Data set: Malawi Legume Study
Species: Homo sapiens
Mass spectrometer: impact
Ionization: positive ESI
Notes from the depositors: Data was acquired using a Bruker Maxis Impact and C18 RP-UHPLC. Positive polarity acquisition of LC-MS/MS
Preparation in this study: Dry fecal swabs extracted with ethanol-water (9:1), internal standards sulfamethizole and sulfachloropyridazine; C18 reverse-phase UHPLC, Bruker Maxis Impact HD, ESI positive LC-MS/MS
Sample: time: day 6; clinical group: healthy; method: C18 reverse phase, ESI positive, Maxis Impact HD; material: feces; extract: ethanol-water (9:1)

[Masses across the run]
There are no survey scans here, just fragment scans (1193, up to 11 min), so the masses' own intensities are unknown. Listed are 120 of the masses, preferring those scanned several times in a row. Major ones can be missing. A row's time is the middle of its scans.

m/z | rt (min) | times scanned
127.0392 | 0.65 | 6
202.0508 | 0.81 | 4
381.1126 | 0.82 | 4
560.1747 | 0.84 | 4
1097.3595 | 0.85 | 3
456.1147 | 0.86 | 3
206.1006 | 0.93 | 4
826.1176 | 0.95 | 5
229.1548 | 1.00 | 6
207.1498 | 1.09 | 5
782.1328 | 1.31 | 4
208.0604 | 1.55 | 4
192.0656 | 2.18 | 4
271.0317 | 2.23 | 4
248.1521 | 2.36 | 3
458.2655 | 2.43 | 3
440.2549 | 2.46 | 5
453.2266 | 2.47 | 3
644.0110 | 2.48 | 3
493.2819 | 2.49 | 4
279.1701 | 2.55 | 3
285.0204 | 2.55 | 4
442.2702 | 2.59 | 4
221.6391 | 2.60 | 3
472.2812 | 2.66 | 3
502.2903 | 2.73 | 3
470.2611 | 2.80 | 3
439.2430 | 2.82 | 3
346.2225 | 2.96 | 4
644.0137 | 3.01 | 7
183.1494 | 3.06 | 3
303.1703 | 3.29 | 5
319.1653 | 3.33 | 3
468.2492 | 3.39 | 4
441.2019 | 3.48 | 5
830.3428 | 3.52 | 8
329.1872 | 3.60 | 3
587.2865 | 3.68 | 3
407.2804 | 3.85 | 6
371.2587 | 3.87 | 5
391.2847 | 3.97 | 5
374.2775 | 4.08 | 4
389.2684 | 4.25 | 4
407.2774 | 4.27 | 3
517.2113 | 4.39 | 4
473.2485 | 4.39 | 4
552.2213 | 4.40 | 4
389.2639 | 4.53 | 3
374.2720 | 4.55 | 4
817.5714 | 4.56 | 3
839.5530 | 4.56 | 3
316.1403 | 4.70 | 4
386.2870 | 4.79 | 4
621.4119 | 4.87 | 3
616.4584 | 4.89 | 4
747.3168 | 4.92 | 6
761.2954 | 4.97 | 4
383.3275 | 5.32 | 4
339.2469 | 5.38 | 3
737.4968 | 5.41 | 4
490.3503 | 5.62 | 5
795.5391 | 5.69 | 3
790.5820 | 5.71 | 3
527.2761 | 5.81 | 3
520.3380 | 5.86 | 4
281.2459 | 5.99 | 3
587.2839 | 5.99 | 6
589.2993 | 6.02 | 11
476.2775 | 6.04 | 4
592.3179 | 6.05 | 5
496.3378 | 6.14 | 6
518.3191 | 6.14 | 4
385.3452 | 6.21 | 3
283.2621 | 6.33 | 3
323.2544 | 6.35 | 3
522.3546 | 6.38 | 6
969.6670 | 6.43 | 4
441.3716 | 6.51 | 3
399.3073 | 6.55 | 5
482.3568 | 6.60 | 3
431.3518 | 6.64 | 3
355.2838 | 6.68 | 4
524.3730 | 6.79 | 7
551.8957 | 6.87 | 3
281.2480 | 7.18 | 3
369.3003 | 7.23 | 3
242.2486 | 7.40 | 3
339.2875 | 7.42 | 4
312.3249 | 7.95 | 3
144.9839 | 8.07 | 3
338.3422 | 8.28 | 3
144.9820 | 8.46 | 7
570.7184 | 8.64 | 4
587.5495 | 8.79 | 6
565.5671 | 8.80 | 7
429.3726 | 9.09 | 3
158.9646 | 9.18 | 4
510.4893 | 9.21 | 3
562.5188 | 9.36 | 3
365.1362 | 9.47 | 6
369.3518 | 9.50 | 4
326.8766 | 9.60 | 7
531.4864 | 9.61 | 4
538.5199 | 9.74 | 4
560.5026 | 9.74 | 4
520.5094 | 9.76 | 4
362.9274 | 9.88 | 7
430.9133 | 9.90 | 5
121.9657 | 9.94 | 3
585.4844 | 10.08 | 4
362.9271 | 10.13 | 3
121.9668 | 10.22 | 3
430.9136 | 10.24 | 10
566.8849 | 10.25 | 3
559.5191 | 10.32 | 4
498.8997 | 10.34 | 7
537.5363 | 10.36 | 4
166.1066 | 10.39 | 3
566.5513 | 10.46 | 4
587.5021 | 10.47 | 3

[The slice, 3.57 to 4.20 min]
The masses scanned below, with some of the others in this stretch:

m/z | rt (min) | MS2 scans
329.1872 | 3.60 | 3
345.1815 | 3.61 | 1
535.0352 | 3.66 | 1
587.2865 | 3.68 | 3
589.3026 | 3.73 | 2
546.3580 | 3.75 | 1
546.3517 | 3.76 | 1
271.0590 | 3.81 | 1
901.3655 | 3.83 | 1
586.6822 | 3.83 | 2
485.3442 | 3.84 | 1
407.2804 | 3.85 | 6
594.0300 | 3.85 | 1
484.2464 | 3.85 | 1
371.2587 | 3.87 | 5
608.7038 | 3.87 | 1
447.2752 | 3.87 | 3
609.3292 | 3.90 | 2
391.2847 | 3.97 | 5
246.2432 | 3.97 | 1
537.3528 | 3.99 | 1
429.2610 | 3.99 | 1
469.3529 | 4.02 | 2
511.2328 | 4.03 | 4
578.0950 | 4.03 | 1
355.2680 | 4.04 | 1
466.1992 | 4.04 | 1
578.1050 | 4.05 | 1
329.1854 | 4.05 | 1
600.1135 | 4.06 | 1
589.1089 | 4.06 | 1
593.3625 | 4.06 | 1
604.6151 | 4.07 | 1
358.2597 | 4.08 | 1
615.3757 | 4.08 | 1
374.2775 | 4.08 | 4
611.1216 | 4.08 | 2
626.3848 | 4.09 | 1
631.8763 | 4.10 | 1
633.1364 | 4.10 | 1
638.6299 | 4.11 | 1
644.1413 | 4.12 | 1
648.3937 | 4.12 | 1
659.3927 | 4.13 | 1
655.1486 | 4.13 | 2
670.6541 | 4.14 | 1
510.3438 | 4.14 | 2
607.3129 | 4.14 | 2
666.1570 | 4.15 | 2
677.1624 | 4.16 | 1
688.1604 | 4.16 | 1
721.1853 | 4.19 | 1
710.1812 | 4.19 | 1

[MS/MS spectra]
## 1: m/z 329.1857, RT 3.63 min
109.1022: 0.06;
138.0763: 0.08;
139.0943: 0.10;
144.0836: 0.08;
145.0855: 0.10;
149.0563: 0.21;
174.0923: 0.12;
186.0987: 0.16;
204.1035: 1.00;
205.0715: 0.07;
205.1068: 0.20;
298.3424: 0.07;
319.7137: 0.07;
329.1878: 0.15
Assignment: Tentative composition C19H25N2O3+. (p = 0.53).
Peaks:
- 329.1878: precursor
- 204.1035: C12H14NO2+
- 174.0923: C11H12NO+
- 145.0855: C7H13O3+
- 109.1022: C8H13+

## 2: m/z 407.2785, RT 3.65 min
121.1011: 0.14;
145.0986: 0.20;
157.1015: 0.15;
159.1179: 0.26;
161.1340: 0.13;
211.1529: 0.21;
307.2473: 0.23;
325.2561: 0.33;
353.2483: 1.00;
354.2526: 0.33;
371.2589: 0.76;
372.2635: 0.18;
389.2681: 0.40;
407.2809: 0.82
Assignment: [M+H]+ of C24H38O5; probably 3-alpha-7-beta-12-keto, CC(CCC(=O)O)C1CCC2C3C(O)CC4CC(O)CCC4(C)C3CC(=O)C12C or a near isomer. (p = 0.88).
Peaks:
- 407.2809: precursor
- 389.2681: C24H37O4+ (loss of H2O)
- 371.2589: C24H35O3+ (loss of 2 H2O)
- 353.2483: C24H33O2+ (loss of 3 H2O)
- 307.2473: C16H35O5+
- 159.1179: C12H15+
- 157.1015: C12H13+
- 121.1011: C9H13+
Possible structures for C24H38O5 [M+H]+ (probability):
- 3-alpha-7-beta-12-keto, CC(CCC(=O)O)C1CCC2C3C(O)CC4CC(O)CCC4(C)C3CC(=O)C12C (0.46)
- 3alpha,12beta-Dihydroxy-11-oxo-5beta-cholan-24-oic Acid, CC(CCC(=O)O)C1CCC2C3CCC4CC(O)CCC4(C)C3C(=O)C(O)C12C (0.11)
- 3alpha,9alpha-Dihydroxy-11-oxo-5beta-cholan-24-oic Acid, CC(CCC(=O)O)C1CCC2C3CCC4CC(O)CCC4(C)C3(O)C(=O)CC12C (0.06)
- CC(CCC(=O)O)C1CCC2C3C(O)CC4CC(O)CCC4(C)C3C(=O)CC12C (0.06)
- CC(CCC(=O)O)C1CC(=O)C2C3CCC4CC(O)CCC4(C)C3CC(O)C12C (0.04)
- none of these (0.27)

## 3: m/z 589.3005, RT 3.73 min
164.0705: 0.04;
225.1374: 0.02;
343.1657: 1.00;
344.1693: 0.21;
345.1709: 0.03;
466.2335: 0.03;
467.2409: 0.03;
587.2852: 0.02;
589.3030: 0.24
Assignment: [M+H]+ of C33H40N4O6; best candidate, uncertain: C=CC1=C(C)C(CC2=NC(=Cc3[nH]c(CC4NC(=O)C(C)=C4CC)c(C)c3CCC(=O)O)C(CCC(=O)O)=C2C)NC1=O. (p = 0.59). Likely class: Tetrapyrroles and derivatives.
Peaks:
- 589.3030: precursor
- 343.1657: C19H23N2O4+
Possible structures for C33H40N4O6 [M+H]+ (probability):
- C=CC1=C(C)C(CC2=NC(=Cc3[nH]c(CC4NC(=O)C(C)=C4CC)c(C)c3CCC(=O)O)C(CCC(=O)O)=C2C)NC1=O (0.59)
- none of these (0.41)

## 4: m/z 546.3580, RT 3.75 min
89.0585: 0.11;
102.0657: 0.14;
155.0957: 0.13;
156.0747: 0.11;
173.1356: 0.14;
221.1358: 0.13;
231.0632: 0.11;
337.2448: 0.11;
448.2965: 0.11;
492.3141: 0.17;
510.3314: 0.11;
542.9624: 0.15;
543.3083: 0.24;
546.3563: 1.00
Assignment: Tentative composition C30H48N3O6+. This scan alone may not settle the call.

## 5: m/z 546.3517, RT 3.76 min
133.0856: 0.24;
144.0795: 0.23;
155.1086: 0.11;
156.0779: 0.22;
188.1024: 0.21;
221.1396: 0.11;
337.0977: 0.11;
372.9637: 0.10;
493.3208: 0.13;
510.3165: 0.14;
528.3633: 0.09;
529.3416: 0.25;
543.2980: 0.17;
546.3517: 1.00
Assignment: Tentative composition C30H48N3O6+. This scan alone may not settle the call.

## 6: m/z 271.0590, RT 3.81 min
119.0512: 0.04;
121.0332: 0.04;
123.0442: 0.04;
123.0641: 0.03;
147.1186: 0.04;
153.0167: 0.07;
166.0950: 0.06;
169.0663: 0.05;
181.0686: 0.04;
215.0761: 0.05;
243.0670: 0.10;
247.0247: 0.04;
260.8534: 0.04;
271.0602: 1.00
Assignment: Tentative composition C15H11O5+.

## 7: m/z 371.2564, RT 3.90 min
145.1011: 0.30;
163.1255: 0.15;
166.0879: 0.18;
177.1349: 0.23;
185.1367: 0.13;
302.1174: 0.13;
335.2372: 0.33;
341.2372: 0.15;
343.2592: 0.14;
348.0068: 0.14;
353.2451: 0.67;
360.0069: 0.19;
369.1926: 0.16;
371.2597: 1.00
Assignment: This mass peaks at the same time as that of scan 2, and the two masses fit one molecule, C24H38O5, as [M+H]+ there and [M+H-2H2O]+ here. The ion is then C24H35O3+.

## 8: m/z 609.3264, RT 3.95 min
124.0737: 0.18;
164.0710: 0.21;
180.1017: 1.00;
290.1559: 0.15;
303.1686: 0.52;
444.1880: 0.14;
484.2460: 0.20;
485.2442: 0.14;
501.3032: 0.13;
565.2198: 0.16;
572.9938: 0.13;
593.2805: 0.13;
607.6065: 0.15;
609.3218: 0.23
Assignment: Tentative composition C33H45N4O7+. This scan alone may not settle the call. (p = 0.71).
Peaks:
- 609.3218: precursor
- 485.2442: C30H33N2O4+
- 290.1559: C20H20NO+
- 180.1017: C10H14NO2+
- 164.0710: C9H10NO2+

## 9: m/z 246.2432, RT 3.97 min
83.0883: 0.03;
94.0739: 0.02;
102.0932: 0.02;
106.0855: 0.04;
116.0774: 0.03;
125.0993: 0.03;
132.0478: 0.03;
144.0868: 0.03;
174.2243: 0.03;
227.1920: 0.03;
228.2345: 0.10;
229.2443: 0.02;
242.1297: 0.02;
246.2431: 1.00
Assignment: Composition C14H32NO2+; not identified further.

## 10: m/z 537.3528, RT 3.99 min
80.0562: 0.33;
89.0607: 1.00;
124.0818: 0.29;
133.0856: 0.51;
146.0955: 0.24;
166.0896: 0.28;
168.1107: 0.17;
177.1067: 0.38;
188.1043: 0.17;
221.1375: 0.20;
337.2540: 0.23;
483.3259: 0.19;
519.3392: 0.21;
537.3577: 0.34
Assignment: [M+H]+ of C29H48N2O7; a weak lead is Gln-CA, CC(CCC(=O)NC(CCC(N)=O)C(=O)O)C1CCC2C3C(O)CC4CC(O)CCC4(C)C3CC(O)C12C or something close to it. (p = 0.63). Likely class: Steroids and steroid derivatives. This scan alone may not settle the call.
Peaks:
- 537.3577: precursor
- 519.3392: C29H47N2O6+ (loss of H2O)
- 483.3259: C29H43N2O4+ (loss of 3 H2O)
- 146.0955: C10H12N+

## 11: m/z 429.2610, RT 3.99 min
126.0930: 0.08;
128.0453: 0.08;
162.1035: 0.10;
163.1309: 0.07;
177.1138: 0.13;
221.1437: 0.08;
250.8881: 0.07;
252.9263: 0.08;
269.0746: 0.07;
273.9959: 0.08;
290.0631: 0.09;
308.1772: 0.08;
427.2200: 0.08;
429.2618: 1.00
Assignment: Composition C24H38NaO5+; not identified further. This ion alone may not settle the call.

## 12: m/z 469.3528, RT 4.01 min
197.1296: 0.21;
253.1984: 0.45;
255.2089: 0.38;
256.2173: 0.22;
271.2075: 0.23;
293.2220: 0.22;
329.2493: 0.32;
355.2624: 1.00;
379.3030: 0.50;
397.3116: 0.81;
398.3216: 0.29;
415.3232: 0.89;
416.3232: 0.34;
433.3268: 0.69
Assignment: Tentative composition C27H49O6+.

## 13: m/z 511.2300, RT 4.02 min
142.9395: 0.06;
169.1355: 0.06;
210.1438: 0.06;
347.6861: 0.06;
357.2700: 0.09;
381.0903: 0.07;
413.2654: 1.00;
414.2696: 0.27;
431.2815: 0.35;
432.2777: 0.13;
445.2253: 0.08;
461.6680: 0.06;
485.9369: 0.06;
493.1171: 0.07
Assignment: C24H40NaO8S+; most likely C24H40O8S as [M+Na]+. No structure assigned. This scan alone may not settle the call. (p = 0.76).
Peaks:
- 413.2654: C24H38NaO4+ (loss of H2O4S)
Possible structures for C24H40O8S [M+Na]+ (probability):
- Cholic acid 3-sulfate, CC(CCC(=O)O)C1CCC2C3C(O)CC4CC(OS(=O)(=O)O)CCC4(C)C3CC(O)C12C (0.10)
- none of these (0.90)

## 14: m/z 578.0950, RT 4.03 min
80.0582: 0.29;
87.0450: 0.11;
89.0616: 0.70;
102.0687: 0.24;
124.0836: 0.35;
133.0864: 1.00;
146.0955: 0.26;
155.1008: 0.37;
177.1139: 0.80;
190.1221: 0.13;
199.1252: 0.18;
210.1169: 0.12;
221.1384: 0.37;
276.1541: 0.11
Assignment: Small ions: 87.0450 C4H7O2+.

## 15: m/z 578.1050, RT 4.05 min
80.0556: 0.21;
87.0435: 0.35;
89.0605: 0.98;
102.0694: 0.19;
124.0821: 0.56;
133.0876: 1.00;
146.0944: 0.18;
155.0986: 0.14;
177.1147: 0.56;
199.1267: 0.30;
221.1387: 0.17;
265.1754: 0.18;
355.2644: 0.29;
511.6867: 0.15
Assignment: Small ions: 89.0605 C4H9O2+, 87.0435 C4H7O2+. Commonly read as 89.0605 (polyethylene glycol unit), though other structures fit.

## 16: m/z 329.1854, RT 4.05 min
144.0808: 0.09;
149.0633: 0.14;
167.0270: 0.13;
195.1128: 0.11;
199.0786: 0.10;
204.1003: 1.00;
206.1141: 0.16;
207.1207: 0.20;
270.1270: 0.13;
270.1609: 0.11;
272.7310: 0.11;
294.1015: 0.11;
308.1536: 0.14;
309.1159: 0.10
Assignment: Tentative composition C19H25N2O3+. This scan alone may not settle the call.

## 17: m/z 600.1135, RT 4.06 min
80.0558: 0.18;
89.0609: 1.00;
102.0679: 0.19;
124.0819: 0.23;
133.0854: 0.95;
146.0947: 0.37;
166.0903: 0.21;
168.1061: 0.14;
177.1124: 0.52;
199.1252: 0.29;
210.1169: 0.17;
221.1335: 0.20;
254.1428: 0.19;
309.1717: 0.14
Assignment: Small ions: 89.0609 C4H9O2+. Commonly read as 89.0609 (polyethylene glycol unit), though other structures fit.

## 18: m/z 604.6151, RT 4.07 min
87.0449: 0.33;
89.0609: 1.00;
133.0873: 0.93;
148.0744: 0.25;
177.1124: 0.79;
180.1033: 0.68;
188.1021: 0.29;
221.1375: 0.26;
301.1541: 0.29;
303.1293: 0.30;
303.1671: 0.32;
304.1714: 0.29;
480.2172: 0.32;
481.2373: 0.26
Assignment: Small ions: 89.0609 C4H9O2+, 87.0449 C4H7O2+. Commonly read as 89.0609 (polyethylene glycol unit), though other structures fit.

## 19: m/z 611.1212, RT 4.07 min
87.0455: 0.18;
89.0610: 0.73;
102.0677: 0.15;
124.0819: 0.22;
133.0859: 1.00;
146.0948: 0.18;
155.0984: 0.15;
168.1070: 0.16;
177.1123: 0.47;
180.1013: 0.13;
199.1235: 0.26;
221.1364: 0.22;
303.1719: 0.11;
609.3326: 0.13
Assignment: Small ions: 89.0610 C4H9O2+. Commonly read as 89.0610 (polyethylene glycol unit), though other structures fit.

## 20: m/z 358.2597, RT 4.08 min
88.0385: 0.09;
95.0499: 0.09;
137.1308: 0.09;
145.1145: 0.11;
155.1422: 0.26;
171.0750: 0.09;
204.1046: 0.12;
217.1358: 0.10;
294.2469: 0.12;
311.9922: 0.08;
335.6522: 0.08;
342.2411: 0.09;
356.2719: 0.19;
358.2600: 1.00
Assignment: Tentative composition C19H36NO5+. This scan alone may not settle the call.

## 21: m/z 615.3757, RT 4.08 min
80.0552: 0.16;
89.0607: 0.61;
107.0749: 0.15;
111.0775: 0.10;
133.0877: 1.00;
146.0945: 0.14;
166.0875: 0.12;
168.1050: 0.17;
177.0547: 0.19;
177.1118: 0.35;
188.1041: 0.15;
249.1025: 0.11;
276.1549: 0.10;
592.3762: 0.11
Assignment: Composition C32H55O11+; not identified further. This scan alone may not settle the call. Some main peaks are unassigned, so the spectrum may be mixed.

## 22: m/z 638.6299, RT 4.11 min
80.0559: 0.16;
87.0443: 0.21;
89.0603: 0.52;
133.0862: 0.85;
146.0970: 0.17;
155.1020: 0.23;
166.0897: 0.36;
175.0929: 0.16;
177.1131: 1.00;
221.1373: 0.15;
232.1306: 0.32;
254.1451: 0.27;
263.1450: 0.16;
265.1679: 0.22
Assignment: Small ions: 146.0970 C10H12N+, 89.0603 C4H9O2+, 87.0443 C4H7O2+. Commonly read as 89.0603 (polyethylene glycol unit), though other structures fit.

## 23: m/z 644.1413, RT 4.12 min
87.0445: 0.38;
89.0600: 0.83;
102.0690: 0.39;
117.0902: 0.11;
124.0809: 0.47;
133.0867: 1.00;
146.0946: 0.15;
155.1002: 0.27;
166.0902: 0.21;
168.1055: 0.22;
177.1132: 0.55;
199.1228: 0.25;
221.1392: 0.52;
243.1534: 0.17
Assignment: Small ions: 133.0867 C6H13O3+, 89.0600 C4H9O2+, 87.0445 C4H7O2+. Commonly read as 133.0867 (polyethylene glycol unit), 89.0600 (polyethylene glycol unit), though other structures fit.

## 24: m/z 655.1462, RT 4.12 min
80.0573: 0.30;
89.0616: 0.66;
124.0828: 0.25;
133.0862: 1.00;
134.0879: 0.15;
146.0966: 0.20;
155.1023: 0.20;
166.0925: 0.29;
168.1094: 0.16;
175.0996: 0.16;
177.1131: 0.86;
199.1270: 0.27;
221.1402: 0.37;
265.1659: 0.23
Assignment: Small ions: 146.0966 C10H12N+.

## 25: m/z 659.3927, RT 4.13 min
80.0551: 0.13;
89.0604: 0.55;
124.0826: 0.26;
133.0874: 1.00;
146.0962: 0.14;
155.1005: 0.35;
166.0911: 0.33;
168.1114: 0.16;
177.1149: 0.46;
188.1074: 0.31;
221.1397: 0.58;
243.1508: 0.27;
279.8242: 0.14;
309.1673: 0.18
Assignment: Small ions: 146.0962 C10H12N+, 89.0604 C4H9O2+. Commonly read as 89.0604 (polyethylene glycol unit), though other structures fit.

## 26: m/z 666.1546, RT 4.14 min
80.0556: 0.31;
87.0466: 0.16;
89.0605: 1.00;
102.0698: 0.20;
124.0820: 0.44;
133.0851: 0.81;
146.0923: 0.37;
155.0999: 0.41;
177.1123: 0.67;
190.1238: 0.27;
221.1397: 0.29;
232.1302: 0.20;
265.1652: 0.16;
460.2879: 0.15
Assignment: Small ions: 89.0605 C4H9O2+. Commonly read as 89.0605 (polyethylene glycol unit), though other structures fit.

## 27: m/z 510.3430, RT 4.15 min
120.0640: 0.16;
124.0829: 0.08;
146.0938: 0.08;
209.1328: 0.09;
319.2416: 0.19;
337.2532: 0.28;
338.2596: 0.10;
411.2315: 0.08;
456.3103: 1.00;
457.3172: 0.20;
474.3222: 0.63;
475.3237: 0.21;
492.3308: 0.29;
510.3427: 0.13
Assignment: [M+H]+ of C28H47NO7; probably Thr-CA, CC(O)C(NC(=O)CCC(C)C1CCC2C3C(O)CC4CC(O)CCC4(C)C3CC(O)C12C)C(=O)O or a near isomer. (p = 0.87).
Peaks:
- 510.3427: precursor
- 492.3308: C28H46NO6+ (loss of H2O)
- 474.3222: C28H44NO5+ (loss of 2 H2O)
- 457.3172: C25H45O7+ (loss of C3H3N)
- 456.3103: C28H42NO4+ (loss of 3 H2O)
- 209.1328: C16H17+

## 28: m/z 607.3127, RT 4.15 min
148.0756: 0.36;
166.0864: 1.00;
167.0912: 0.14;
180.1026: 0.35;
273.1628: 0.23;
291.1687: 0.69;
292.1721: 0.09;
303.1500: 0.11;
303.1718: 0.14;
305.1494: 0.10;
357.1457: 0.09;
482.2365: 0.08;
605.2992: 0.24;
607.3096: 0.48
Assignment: Tentative composition C33H43N4O7+. (p = 0.88).
Peaks:
- 607.3096: precursor
- 482.2365: C31H32NO4+
- 357.1457: C19H21N2O5+
- 305.1494: C16H21N2O4+
- 303.1718: C17H23N2O3+
- 303.1500: C20H19N2O+
- 273.1628: C21H21+
- 180.1026: C10H14NO2+
- 166.0864: C9H12NO2+
- 148.0756: C9H10NO+

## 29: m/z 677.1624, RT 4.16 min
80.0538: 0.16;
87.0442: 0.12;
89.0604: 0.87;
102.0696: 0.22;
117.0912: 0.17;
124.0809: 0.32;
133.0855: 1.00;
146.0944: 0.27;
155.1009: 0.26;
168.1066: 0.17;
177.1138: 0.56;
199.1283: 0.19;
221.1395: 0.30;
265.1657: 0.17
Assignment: Small ions: 89.0604 C4H9O2+, 87.0442 C4H7O2+. Commonly read as 89.0604 (polyethylene glycol unit), though other structures fit.

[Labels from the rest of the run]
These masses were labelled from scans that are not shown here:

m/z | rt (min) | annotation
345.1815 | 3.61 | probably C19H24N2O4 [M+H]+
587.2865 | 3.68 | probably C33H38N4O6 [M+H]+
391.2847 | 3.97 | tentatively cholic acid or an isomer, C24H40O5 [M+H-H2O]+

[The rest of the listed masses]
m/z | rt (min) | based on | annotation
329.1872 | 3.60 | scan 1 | tentatively C19H25N2O3+
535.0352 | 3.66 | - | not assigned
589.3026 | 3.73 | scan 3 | tentatively C=CC1=C(C)C(CC2=NC(=Cc3[nH]c(CC4NC(=O)C(C)=C4CC)c(C)c3CCC(=O)O)C(CCC(=O)O)=C2C)NC1=O, C33H40N4O6 [M+H]+
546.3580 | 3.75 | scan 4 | tentatively C30H48N3O6+
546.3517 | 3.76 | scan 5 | tentatively C30H48N3O6+
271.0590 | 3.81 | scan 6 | tentatively C15H11O5+
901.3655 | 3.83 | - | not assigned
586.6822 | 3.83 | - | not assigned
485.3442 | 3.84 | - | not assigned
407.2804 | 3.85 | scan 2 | likely 3-alpha-7-beta-12-keto or an isomer, C24H38O5 [M+H]+
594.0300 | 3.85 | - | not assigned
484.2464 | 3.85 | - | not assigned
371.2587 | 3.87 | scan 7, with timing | probably [M+H-2H2O]+ of the molecule that gives 407.2804 (likely 3-alpha-7-beta-12-keto or an isomer)
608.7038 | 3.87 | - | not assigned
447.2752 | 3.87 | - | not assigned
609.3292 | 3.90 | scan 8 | tentatively C33H45N4O7+
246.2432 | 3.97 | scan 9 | probably C14H32NO2+
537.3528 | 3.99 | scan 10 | tentatively Gln-CA or an isomer, C29H48N2O7 [M+H]+
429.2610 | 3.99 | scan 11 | probably C24H38NaO5+
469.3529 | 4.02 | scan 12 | tentatively C27H49O6+
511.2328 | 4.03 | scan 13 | probably C24H40O8S [M+Na]+
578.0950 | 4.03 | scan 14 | not assigned
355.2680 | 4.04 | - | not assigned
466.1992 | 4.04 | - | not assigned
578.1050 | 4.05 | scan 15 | not assigned
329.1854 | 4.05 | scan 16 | tentatively C19H25N2O3+
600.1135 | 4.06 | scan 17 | not assigned
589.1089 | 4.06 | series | likely an ethoxylated polymer, one of a series 44.026 Da apart in neutral mass
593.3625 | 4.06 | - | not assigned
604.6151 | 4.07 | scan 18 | not assigned
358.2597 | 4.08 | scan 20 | tentatively C19H36NO5+
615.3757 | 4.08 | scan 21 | probably C32H55O11+ (the spectrum may be mixed)
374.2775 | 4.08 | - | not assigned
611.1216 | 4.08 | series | likely an ethoxylated polymer, one of a series 44.026 Da apart in neutral mass
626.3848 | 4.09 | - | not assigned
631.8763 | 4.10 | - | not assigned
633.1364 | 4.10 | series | likely an ethoxylated polymer, one of a series 44.026 Da apart in neutral mass
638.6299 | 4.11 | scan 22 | not assigned
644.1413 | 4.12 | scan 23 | not assigned
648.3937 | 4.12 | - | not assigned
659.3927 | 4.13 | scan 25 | not assigned
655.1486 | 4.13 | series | likely an ethoxylated polymer, one of a series 44.026 Da apart in neutral mass
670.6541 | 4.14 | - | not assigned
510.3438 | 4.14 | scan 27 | likely Thr-CA or an isomer, C28H47NO7 [M+H]+
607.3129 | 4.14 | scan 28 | tentatively C33H43N4O7+
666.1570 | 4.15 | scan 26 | not assigned
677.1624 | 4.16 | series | likely an ethoxylated polymer, one of a series 44.026 Da apart in neutral mass
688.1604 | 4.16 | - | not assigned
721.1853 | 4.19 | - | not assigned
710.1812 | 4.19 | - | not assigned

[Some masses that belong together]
- At 3.85 min, 2 masses probably come from one molecule, likely 3-alpha-7-beta-12-keto or an isomer (C24H38O5): 407.2804 [M+H]+ and 371.2587 [M+H-2H2O]+.